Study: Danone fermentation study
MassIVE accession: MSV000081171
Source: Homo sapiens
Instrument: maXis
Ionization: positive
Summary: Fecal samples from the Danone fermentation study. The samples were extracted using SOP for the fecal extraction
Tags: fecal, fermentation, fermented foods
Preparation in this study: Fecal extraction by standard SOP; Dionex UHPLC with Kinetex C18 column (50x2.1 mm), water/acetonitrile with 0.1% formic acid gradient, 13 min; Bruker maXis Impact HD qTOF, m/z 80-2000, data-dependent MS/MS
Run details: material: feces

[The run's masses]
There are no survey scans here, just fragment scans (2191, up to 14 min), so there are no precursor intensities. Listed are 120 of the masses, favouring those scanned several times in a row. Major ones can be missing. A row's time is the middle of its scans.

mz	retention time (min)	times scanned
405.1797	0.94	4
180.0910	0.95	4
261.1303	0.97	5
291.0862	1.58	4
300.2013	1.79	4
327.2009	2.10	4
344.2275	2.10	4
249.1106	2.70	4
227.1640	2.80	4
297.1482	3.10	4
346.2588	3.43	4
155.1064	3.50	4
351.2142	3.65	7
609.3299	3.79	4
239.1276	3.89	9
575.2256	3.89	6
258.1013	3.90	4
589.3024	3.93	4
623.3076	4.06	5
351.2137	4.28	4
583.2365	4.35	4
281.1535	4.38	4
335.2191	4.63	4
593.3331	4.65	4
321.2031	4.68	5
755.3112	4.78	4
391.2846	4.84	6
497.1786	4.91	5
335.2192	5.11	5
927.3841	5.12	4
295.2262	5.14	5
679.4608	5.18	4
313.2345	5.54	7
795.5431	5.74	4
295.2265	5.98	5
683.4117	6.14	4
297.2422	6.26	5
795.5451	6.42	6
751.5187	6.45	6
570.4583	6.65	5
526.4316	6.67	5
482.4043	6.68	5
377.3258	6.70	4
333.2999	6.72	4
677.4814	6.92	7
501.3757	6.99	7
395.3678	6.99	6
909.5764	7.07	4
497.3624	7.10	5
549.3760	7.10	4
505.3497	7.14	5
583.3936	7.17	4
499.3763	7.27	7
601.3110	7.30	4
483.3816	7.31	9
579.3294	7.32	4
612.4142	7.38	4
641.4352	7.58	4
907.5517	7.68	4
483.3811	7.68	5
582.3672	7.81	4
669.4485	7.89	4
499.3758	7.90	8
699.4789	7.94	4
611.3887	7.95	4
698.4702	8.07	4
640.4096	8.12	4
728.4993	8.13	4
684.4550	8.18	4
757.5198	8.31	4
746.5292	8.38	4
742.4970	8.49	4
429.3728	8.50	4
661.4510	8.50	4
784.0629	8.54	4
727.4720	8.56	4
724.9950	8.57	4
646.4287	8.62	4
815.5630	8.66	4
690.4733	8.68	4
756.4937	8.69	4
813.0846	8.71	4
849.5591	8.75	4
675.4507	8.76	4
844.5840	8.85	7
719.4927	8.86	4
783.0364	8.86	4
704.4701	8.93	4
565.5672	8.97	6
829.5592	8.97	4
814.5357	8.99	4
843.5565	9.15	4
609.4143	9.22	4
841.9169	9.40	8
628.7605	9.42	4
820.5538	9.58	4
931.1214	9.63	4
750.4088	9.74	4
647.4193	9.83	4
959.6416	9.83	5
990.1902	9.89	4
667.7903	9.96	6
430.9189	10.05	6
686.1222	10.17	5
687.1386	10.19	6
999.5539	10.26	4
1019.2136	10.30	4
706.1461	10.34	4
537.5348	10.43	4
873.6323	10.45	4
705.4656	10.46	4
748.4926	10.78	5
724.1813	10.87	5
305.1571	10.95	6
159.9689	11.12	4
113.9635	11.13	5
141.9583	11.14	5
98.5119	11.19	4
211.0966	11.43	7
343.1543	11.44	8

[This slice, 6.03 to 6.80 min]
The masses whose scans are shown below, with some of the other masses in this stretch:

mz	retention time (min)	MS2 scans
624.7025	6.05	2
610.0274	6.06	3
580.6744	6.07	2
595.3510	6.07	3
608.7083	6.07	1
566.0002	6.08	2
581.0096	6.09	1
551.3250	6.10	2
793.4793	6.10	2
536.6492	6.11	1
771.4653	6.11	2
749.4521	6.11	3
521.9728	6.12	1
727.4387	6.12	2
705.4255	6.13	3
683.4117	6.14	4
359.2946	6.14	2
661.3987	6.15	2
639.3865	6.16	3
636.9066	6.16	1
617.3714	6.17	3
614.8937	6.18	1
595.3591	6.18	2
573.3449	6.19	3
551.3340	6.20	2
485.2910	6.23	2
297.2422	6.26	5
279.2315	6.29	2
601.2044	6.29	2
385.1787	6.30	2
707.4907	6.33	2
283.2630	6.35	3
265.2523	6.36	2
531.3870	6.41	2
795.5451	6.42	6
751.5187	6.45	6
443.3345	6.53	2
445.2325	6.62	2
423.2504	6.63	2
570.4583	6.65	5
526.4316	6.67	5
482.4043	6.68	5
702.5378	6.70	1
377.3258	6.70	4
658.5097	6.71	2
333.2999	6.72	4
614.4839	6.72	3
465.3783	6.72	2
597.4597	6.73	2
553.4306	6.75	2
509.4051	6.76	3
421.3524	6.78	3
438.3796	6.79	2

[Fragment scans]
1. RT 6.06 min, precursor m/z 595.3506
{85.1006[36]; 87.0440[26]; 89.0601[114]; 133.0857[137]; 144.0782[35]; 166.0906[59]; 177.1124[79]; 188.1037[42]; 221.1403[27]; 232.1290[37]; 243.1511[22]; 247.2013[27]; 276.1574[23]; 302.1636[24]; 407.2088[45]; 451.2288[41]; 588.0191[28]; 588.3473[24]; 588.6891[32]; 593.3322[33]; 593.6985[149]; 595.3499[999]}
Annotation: Fragments with one fitting formula: 89.0601 C4H9O2+, 87.0440 C4H7O2+, 85.1006 C6H13+. Possible markers: 89.0601 (polyethylene glycol unit). No confident formula. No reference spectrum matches.

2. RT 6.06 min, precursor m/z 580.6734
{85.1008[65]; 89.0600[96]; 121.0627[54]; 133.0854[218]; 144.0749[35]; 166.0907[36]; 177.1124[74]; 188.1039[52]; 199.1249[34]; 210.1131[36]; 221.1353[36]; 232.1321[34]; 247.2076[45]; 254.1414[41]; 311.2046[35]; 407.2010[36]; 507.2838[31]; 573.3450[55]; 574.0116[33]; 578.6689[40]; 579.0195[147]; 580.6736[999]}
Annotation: Fragments with one fitting formula: 89.0600 C4H9O2+, 85.1008 C6H13+. Possible markers: 89.0600 (polyethylene glycol unit). No confident formula. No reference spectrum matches.

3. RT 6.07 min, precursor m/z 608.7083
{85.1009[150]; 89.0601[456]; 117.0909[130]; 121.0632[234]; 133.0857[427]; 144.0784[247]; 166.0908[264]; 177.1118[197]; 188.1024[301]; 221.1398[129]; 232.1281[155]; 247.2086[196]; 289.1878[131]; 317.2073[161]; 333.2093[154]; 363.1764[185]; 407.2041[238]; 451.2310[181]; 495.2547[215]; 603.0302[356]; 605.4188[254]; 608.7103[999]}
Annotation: Fragments with one fitting formula: 133.0857 C6H13O3+, 117.0909 C6H13O2+, 89.0601 C4H9O2+, 85.1009 C6H13+. Possible markers: 133.0857 (polyethylene glycol unit), 89.0601 (polyethylene glycol unit). No confident formula. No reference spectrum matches.

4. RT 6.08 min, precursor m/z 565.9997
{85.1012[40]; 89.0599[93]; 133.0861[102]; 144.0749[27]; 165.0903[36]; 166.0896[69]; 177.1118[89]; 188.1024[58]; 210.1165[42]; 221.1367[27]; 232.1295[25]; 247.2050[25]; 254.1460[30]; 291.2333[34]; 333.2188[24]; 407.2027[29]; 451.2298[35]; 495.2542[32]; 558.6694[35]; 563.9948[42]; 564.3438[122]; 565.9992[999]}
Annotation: Fragments with one fitting formula: 133.0861 C6H13O3+, 89.0599 C4H9O2+, 85.1012 C6H13+. Possible markers: 133.0861 (polyethylene glycol unit), 89.0599 (polyethylene glycol unit). No confident formula. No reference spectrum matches.

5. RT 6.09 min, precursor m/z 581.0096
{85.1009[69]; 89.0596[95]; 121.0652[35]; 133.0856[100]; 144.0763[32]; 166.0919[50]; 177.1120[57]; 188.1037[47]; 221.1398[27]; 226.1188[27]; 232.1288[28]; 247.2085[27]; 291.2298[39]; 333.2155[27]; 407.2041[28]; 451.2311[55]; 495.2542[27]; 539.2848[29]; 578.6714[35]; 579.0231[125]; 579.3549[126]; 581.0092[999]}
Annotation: Fragments with one fitting formula: 144.0763 C5H10N3O2+, 121.0652 C8H9O+, 89.0596 C4H9O2+, 85.1009 C6H13+. Possible markers: 89.0596 (polyethylene glycol unit). No confident formula. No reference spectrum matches.

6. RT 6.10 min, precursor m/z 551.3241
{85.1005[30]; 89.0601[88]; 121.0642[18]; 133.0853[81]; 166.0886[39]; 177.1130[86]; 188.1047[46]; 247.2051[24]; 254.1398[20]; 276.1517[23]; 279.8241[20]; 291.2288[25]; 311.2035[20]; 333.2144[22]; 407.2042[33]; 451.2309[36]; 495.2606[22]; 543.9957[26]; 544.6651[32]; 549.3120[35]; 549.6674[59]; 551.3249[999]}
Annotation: Precursor loses C4H8 to 495.2606. Fragments with one fitting formula: 89.0601 C4H9O2+, 85.1005 C6H13+. Possible markers: 89.0601 (polyethylene glycol unit). No confident formula. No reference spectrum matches.

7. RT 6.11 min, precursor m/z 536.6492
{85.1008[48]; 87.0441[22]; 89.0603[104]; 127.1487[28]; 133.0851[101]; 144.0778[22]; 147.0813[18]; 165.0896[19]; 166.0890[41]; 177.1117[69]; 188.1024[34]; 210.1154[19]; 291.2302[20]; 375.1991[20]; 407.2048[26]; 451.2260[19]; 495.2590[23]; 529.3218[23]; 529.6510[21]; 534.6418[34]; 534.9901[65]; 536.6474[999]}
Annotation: Fragments with one fitting formula: 127.1487 C9H19+, 89.0603 C4H9O2+, 87.0441 C4H7O2+, 85.1008 C6H13+. Possible markers: 89.0603 (polyethylene glycol unit). No confident formula. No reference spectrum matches.

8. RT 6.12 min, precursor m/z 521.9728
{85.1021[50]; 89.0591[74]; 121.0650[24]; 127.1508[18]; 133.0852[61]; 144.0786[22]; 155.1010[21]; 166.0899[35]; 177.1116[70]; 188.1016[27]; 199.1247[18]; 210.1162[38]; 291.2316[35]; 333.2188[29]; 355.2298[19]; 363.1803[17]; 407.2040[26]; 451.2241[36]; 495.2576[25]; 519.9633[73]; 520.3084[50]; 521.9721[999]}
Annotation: Fragments with one fitting formula: 121.0650 C8H9O+, 89.0591 C4H9O2+. Possible markers: 89.0591 (polyethylene glycol unit). No confident formula. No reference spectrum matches.

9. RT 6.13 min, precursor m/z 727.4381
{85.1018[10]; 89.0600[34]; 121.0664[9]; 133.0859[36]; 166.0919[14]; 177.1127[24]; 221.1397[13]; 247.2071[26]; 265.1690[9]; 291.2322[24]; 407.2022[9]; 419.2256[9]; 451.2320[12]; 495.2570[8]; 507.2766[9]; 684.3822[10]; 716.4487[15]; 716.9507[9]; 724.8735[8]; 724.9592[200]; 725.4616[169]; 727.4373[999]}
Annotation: Fragments with one fitting formula: 133.0859 C6H13O3+, 89.0600 C4H9O2+. Possible markers: 133.0859 (polyethylene glycol unit), 89.0600 (polyethylene glycol unit). No confident formula. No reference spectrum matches.

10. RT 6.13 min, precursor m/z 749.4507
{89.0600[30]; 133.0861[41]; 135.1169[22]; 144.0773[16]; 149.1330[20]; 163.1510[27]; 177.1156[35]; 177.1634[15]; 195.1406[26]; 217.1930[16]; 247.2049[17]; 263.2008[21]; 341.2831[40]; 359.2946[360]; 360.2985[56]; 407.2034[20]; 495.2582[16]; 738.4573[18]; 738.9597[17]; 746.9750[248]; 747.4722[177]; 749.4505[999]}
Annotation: Fragments with one fitting formula: 149.1330 C11H17+, 135.1169 C10H15+, 133.0861 C6H13O3+, 89.0600 C4H9O2+. No confident formula. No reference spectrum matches.

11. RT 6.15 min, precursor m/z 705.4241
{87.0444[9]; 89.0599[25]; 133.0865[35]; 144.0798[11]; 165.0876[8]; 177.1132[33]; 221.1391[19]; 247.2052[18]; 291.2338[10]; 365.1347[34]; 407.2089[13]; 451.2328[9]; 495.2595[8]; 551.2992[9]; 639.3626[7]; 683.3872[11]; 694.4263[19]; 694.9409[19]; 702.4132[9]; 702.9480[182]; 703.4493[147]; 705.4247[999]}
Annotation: Fragments with one fitting formula: 144.0798 C10H10N+, 133.0865 C6H13O3+, 89.0599 C4H9O2+. Possible markers: 133.0865 (polyethylene glycol unit). No confident formula. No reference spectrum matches.

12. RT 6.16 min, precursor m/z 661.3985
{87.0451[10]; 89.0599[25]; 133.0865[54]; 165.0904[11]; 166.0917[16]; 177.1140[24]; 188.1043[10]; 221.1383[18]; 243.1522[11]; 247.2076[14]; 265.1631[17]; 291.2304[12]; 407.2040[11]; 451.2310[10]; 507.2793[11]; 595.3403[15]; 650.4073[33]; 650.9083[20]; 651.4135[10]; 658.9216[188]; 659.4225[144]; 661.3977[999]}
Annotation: Best ion formula, uncertain: C30H61O15+.

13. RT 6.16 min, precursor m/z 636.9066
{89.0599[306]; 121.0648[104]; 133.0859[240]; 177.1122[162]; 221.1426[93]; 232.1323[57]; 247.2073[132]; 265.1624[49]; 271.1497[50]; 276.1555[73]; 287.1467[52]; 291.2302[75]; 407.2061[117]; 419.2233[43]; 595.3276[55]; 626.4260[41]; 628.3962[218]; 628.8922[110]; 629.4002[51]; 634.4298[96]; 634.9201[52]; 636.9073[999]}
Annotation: Fragments with one fitting formula: 133.0859 C6H13O3+, 121.0648 C8H9O+, 89.0599 C4H9O2+. Possible markers: 133.0859 (polyethylene glycol unit), 89.0599 (polyethylene glycol unit). No confident formula. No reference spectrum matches.

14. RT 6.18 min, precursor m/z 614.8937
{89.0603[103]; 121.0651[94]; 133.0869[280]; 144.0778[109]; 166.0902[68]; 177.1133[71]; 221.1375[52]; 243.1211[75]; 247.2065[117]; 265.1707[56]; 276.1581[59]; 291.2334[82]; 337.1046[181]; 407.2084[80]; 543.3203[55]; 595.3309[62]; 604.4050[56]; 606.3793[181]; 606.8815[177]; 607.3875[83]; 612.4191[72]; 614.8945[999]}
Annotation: Fragments with one fitting formula: 121.0651 C8H9O+, 89.0603 C4H9O2+. Possible markers: 89.0603 (polyethylene glycol unit). No confident formula. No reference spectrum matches.

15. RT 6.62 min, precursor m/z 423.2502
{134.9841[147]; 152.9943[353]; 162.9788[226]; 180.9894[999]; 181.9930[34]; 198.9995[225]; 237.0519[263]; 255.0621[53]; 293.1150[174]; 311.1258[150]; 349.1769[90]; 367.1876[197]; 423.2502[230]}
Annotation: [M+H]+ of C20H39O7P, probably dibutyl 2-dibutoxyphosphorylbutanedioate, CCCCOC(=O)CC(C(=O)OCCCC)P(=O)(OCCCC)OCCCC.
Peaks: 134.9841 C3H4O4P+; 152.9943 C3H6O5P+; 162.9788 C4H4O5P+; 180.9894 C4H6O6P+; 198.9995 C4H8O7P+; 237.0519 C8H14O6P+ loss of C12H26O; 255.0621 C8H16O7P+ loss of C12H24; 293.1150 C12H22O6P+ loss of C8H18O; 311.1258 C12H24O7P+ loss of C8H16; 349.1769 C16H30O6P+ loss of C4H10O; 367.1876 C16H32O7P+ loss of C4H8; 423.2502 C20H40O7P+ (precursor)
Possible structures for C20H39O7P [M+H]+ (probability): dibutyl 2-dibutoxyphosphorylbutanedioate, CCCCOC(=O)CC(C(=O)OCCCC)P(=O)(OCCCC)OCCCC: 0.76; none of these: 0.24

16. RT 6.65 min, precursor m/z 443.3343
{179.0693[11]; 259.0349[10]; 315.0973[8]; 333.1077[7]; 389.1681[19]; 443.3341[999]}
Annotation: The ion is C23H48NaO6+. Another ion of the same compound would help confirm this.

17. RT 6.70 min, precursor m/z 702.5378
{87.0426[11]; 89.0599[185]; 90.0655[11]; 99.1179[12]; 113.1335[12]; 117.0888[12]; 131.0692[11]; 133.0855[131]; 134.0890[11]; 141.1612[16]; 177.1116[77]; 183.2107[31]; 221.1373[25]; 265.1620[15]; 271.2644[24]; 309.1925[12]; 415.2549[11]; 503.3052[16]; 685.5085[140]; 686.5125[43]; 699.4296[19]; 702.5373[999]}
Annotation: [M+NH4]+ of C35H72O12; a weak lead is CCCCCCCCCCCCCOCCOCCOCCOCCOCCOCCOCCOCCOCCOCCOCCO or something close to it.
Peaks: 89.0599 C4H9O2+; 131.0692 C6H11O3+; 133.0855 C6H13O3+; 177.1116 C8H17O4+; 183.2107 C13H27+; 221.1373 C10H21O5+; 415.2549 C18H39O10+; 503.3052 C22H47O12+ loss of C13H29N; 685.5085 C35H73O12+ loss of NH3; 702.5373 C35H76NO12+ (precursor)
Possible structures for C35H72O12 [M+NH4]+ (probability): CCCCCCCCCCCCCOCCOCCOCCOCCOCCOCCOCCOCCOCCOCCOCCO: 0.41; CC(C)CCCCCCCCCCOCCOCCOCCOCCOCCOCCOCCOCCOCCOCCOCCO: 0.07; none of these: 0.52

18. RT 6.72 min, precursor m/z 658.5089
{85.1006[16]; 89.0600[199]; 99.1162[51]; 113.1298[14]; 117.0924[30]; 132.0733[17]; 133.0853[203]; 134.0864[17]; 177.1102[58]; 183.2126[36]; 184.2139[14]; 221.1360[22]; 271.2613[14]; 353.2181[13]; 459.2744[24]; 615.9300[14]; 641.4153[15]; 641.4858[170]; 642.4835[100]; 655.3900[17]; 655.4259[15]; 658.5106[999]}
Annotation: [M+NH4]+ of C33H68O11; a weak lead is C13-Alcohol-10-ethoxylate, CCCCCCCCCCCCCOCCOCCOCCOCCOCCOCCOCCOCCOCCOCCO or something close to it. A better scan would help confirm this.
Peaks: 85.1006 C6H13+; 89.0600 C4H9O2+; 99.1162 C7H15+; 133.0853 C6H13O3+; 271.2613 C17H35O2+; 353.2181 C16H33O8+; 641.4858 C33H69O11+ loss of NH3; 658.5106 C33H72NO11+ (precursor)
Possible structures for C33H68O11 [M+NH4]+ (probability): C13-Alcohol-10-ethoxylate, CCCCCCCCCCCCCOCCOCCOCCOCCOCCOCCOCCOCCOCCOCCO: 0.31; none of these: 0.69

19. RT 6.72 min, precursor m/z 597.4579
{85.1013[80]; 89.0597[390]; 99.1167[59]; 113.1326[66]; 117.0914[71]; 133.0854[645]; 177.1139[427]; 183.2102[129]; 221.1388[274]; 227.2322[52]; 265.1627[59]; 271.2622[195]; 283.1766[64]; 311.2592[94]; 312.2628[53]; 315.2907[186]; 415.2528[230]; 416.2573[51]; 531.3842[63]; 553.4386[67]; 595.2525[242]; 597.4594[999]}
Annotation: Likely formula C31H64O10 ([M+H]+, ion C31H65O10+).
Peaks: 85.1013 C6H13+; 89.0597 C4H9O2+; 99.1167 C7H15+; 113.1326 C8H17+; 117.0914 C6H13O2+; 133.0854 C6H13O3+; 183.2102 C13H27+; 221.1388 C10H21O5+; 265.1627 C12H25O6+; 271.2622 C17H35O2+; 311.2592 C19H35O3+; 415.2528 C18H39O10+ loss of C13H26; 597.4594 C31H65O10+ (precursor)
Possible structures for C31H64O10 [M+H]+ (probability): CCCCCCCCCCCCCOCCOCCOCCOCCOCCOCCOCCOCCOCCO: 0.35; CCCCCCCCCCC(C)COCCOCCOCCOCCOCCOCCOCCOCCOCCO: 0.04; CC(C)CCCCCCCCCCOCCOCCOCCOCCOCCOCCOCCOCCOCCO: 0.04; CCCCCCCC(CCCCC)OCCOCCOCCOCCOCCOCCOCCOCCOCCO: 0.03; none of these: 0.54

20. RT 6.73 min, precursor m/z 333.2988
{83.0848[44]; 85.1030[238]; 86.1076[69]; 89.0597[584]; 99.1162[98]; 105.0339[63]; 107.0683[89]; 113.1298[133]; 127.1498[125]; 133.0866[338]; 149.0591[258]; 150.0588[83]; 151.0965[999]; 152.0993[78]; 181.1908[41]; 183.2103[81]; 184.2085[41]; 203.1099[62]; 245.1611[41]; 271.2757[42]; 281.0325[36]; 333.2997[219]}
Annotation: [M+H]+ of C19H40O4; a weak lead is 2-[2-(2-tridecoxyethoxy)ethoxy]ethanol, CCCCCCCCCCCCCOCCOCCOCCO or something close to it. Likely class: Organooxygen compounds.
Peaks: 83.0848 C6H11+; 99.1162 C7H15+; 151.0965 C6H15O4+ loss of C13H26; 183.2103 C13H27+ loss of C6H14O4; 333.2997 C19H41O4+ (precursor)
Possible structures for C19H40O4 [M+H]+ (probability): 2-[2-(2-tridecoxyethoxy)ethoxy]ethanol, CCCCCCCCCCCCCOCCOCCOCCO: 0.41; none of these: 0.59

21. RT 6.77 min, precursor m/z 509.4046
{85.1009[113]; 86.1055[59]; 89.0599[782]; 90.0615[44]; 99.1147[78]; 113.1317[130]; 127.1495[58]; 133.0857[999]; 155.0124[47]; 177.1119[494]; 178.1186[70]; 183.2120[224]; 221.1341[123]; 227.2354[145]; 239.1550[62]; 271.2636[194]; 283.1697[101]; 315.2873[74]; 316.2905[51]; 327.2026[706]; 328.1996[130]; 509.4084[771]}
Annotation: Tentative formulas, best first: C27H57O8+ 0.67. The first would be C27H56O8 as [M+H]+. Under C27H57O8+: assigned product ions: 327.2026 C14H31O8+, 315.2873 C19H39O3+, 271.2636 C17H35O2+, 227.2354 C15H31O+, 113.1317 C8H17+, 85.1009 C6H13+. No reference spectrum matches.

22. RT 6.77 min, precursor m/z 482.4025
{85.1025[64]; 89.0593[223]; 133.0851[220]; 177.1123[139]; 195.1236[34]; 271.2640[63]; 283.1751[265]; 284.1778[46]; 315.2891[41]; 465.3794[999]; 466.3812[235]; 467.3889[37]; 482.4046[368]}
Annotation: Likely formula C25H52O7 ([M+NH4]+, ion C25H56NO7+).
Peaks: 283.1751 C12H27O7+ loss of C13H29N; 465.3794 C25H53O7+ loss of NH3; 482.4046 C25H56NO7+ (precursor)
Possible structures for C25H52O7 [M+NH4]+ (probability): CCCCCCCCCCCCCOCCOCCOCCOCCOCCOCCO: 0.33; CC(C)CCCCCCCCCCOCCOCCOCCOCCOCCOCCO: 0.15; none of these: 0.52

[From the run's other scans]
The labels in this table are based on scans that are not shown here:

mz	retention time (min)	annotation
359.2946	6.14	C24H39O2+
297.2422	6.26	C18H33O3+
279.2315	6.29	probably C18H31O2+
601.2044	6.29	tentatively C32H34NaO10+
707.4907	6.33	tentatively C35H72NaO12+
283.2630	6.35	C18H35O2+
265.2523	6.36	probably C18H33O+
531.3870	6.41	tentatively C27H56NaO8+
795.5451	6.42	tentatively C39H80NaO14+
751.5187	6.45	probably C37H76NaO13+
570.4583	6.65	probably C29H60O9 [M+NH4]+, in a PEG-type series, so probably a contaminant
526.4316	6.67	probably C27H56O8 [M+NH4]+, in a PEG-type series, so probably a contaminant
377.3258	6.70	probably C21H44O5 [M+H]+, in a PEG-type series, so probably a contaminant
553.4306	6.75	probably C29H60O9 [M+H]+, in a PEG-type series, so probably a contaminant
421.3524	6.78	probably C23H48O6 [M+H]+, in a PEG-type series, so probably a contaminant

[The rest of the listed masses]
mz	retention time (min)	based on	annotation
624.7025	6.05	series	probably an ethoxylated polymer, one of a series 44.026 Da apart in neutral mass
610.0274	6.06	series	probably an ethoxylated polymer, one of a series 44.026 Da apart in neutral mass
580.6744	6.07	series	probably an ethoxylated polymer, one of a series 44.026 Da apart in neutral mass
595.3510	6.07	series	probably an ethoxylated polymer, one of a series 44.026 Da apart in neutral mass
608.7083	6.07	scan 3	unknown
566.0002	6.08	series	probably an ethoxylated polymer, one of a series 44.026 Da apart in neutral mass
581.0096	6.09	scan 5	unknown
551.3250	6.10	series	probably an ethoxylated polymer, one of a series 44.026 Da apart in neutral mass
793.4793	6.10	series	probably an ethoxylated polymer, one of a series 44.026 Da apart in neutral mass
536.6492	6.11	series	probably an ethoxylated polymer, one of a series 44.026 Da apart in neutral mass
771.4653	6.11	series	probably an ethoxylated polymer, one of a series 44.026 Da apart in neutral mass
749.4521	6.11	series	probably an ethoxylated polymer, one of a series 44.026 Da apart in neutral mass
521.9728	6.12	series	probably an ethoxylated polymer, one of a series 44.026 Da apart in neutral mass
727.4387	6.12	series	probably an ethoxylated polymer, one of a series 44.026 Da apart in neutral mass
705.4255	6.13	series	probably an ethoxylated polymer, one of a series 44.026 Da apart in neutral mass
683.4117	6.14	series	probably an ethoxylated polymer, one of a series 44.026 Da apart in neutral mass
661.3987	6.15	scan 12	tentatively C30H61O15+, in a PEG-type series, so probably a contaminant
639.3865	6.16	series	probably an ethoxylated polymer, one of a series 44.026 Da apart in neutral mass
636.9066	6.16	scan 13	unknown
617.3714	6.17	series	probably an ethoxylated polymer, one of a series 44.026 Da apart in neutral mass
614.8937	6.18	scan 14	unknown
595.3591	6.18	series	probably an ethoxylated polymer, one of a series 44.026 Da apart in neutral mass
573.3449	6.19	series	probably an ethoxylated polymer, one of a series 44.026 Da apart in neutral mass
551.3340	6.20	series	probably an ethoxylated polymer, one of a series 44.026 Da apart in neutral mass
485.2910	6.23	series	probably an ethoxylated polymer, one of a series 44.026 Da apart in neutral mass
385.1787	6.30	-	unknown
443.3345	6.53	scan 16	probably C23H48NaO6+
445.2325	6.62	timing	probably [M+Na]+ of the molecule that gives 423.2504 (likely dibutyl 2-dibutoxyphosphorylbutanedioate), usually a lab contaminant
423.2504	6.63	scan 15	likely dibutyl 2-dibutoxyphosphorylbutanedioate, C20H39O7P [M+H]+, usually a lab contaminant
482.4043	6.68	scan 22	probably C25H52O7 [M+NH4]+, in a PEG-type series, so probably a contaminant
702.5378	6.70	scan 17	tentatively CCCCCCCCCCCCCOCCOCCOCCOCCOCCOCCOCCOCCOCCOCCOCCO or an isomer, C35H72O12 [M+NH4]+, usually a lab contaminant
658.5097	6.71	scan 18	tentatively C13-Alcohol-10-ethoxylate or an isomer, C33H68O11 [M+NH4]+, usually a lab contaminant
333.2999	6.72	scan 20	tentatively 2-[2-(2-tridecoxyethoxy)ethoxy]ethanol or an isomer, C19H40O4 [M+H]+, usually a lab contaminant
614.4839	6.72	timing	probably [M+NH4]+ of the molecule that gives 597.4597 (C31H64O10)
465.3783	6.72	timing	probably [M+H]+ of the molecule that gives 482.4043 (C25H52O7), in a PEG-type series, so probably a contaminant
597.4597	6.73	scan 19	probably C31H64O10 [M+H]+
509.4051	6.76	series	probably an ethoxylated polymer, one of a series 44.026 Da apart in neutral mass
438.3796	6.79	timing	probably [M+NH4]+ of the molecule that gives 421.3524 (C23H48O6), in a PEG-type series, so probably a contaminant

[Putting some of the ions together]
- At 6.63 min, 2 masses probably come from one molecule, likely dibutyl 2-dibutoxyphosphorylbutanedioate (C20H39O7P), usually a lab contaminant: 423.2504 [M+H]+ and 445.2325 [M+Na]+.
- At 6.68 min, 2 masses probably come from one molecule, C25H52O7, in a PEG-type series, so probably a contaminant: 482.4043 [M+NH4]+ and 465.3783 [M+H]+.
- At 6.73 min, 2 masses probably come from one molecule, C31H64O10: 597.4597 [M+H]+ and 614.4839 [M+NH4]+.
- At 6.78 min, 2 masses probably come from one molecule, C23H48O6, in a PEG-type series, so probably a contaminant: 421.3524 [M+H]+ and 438.3796 [M+NH4]+.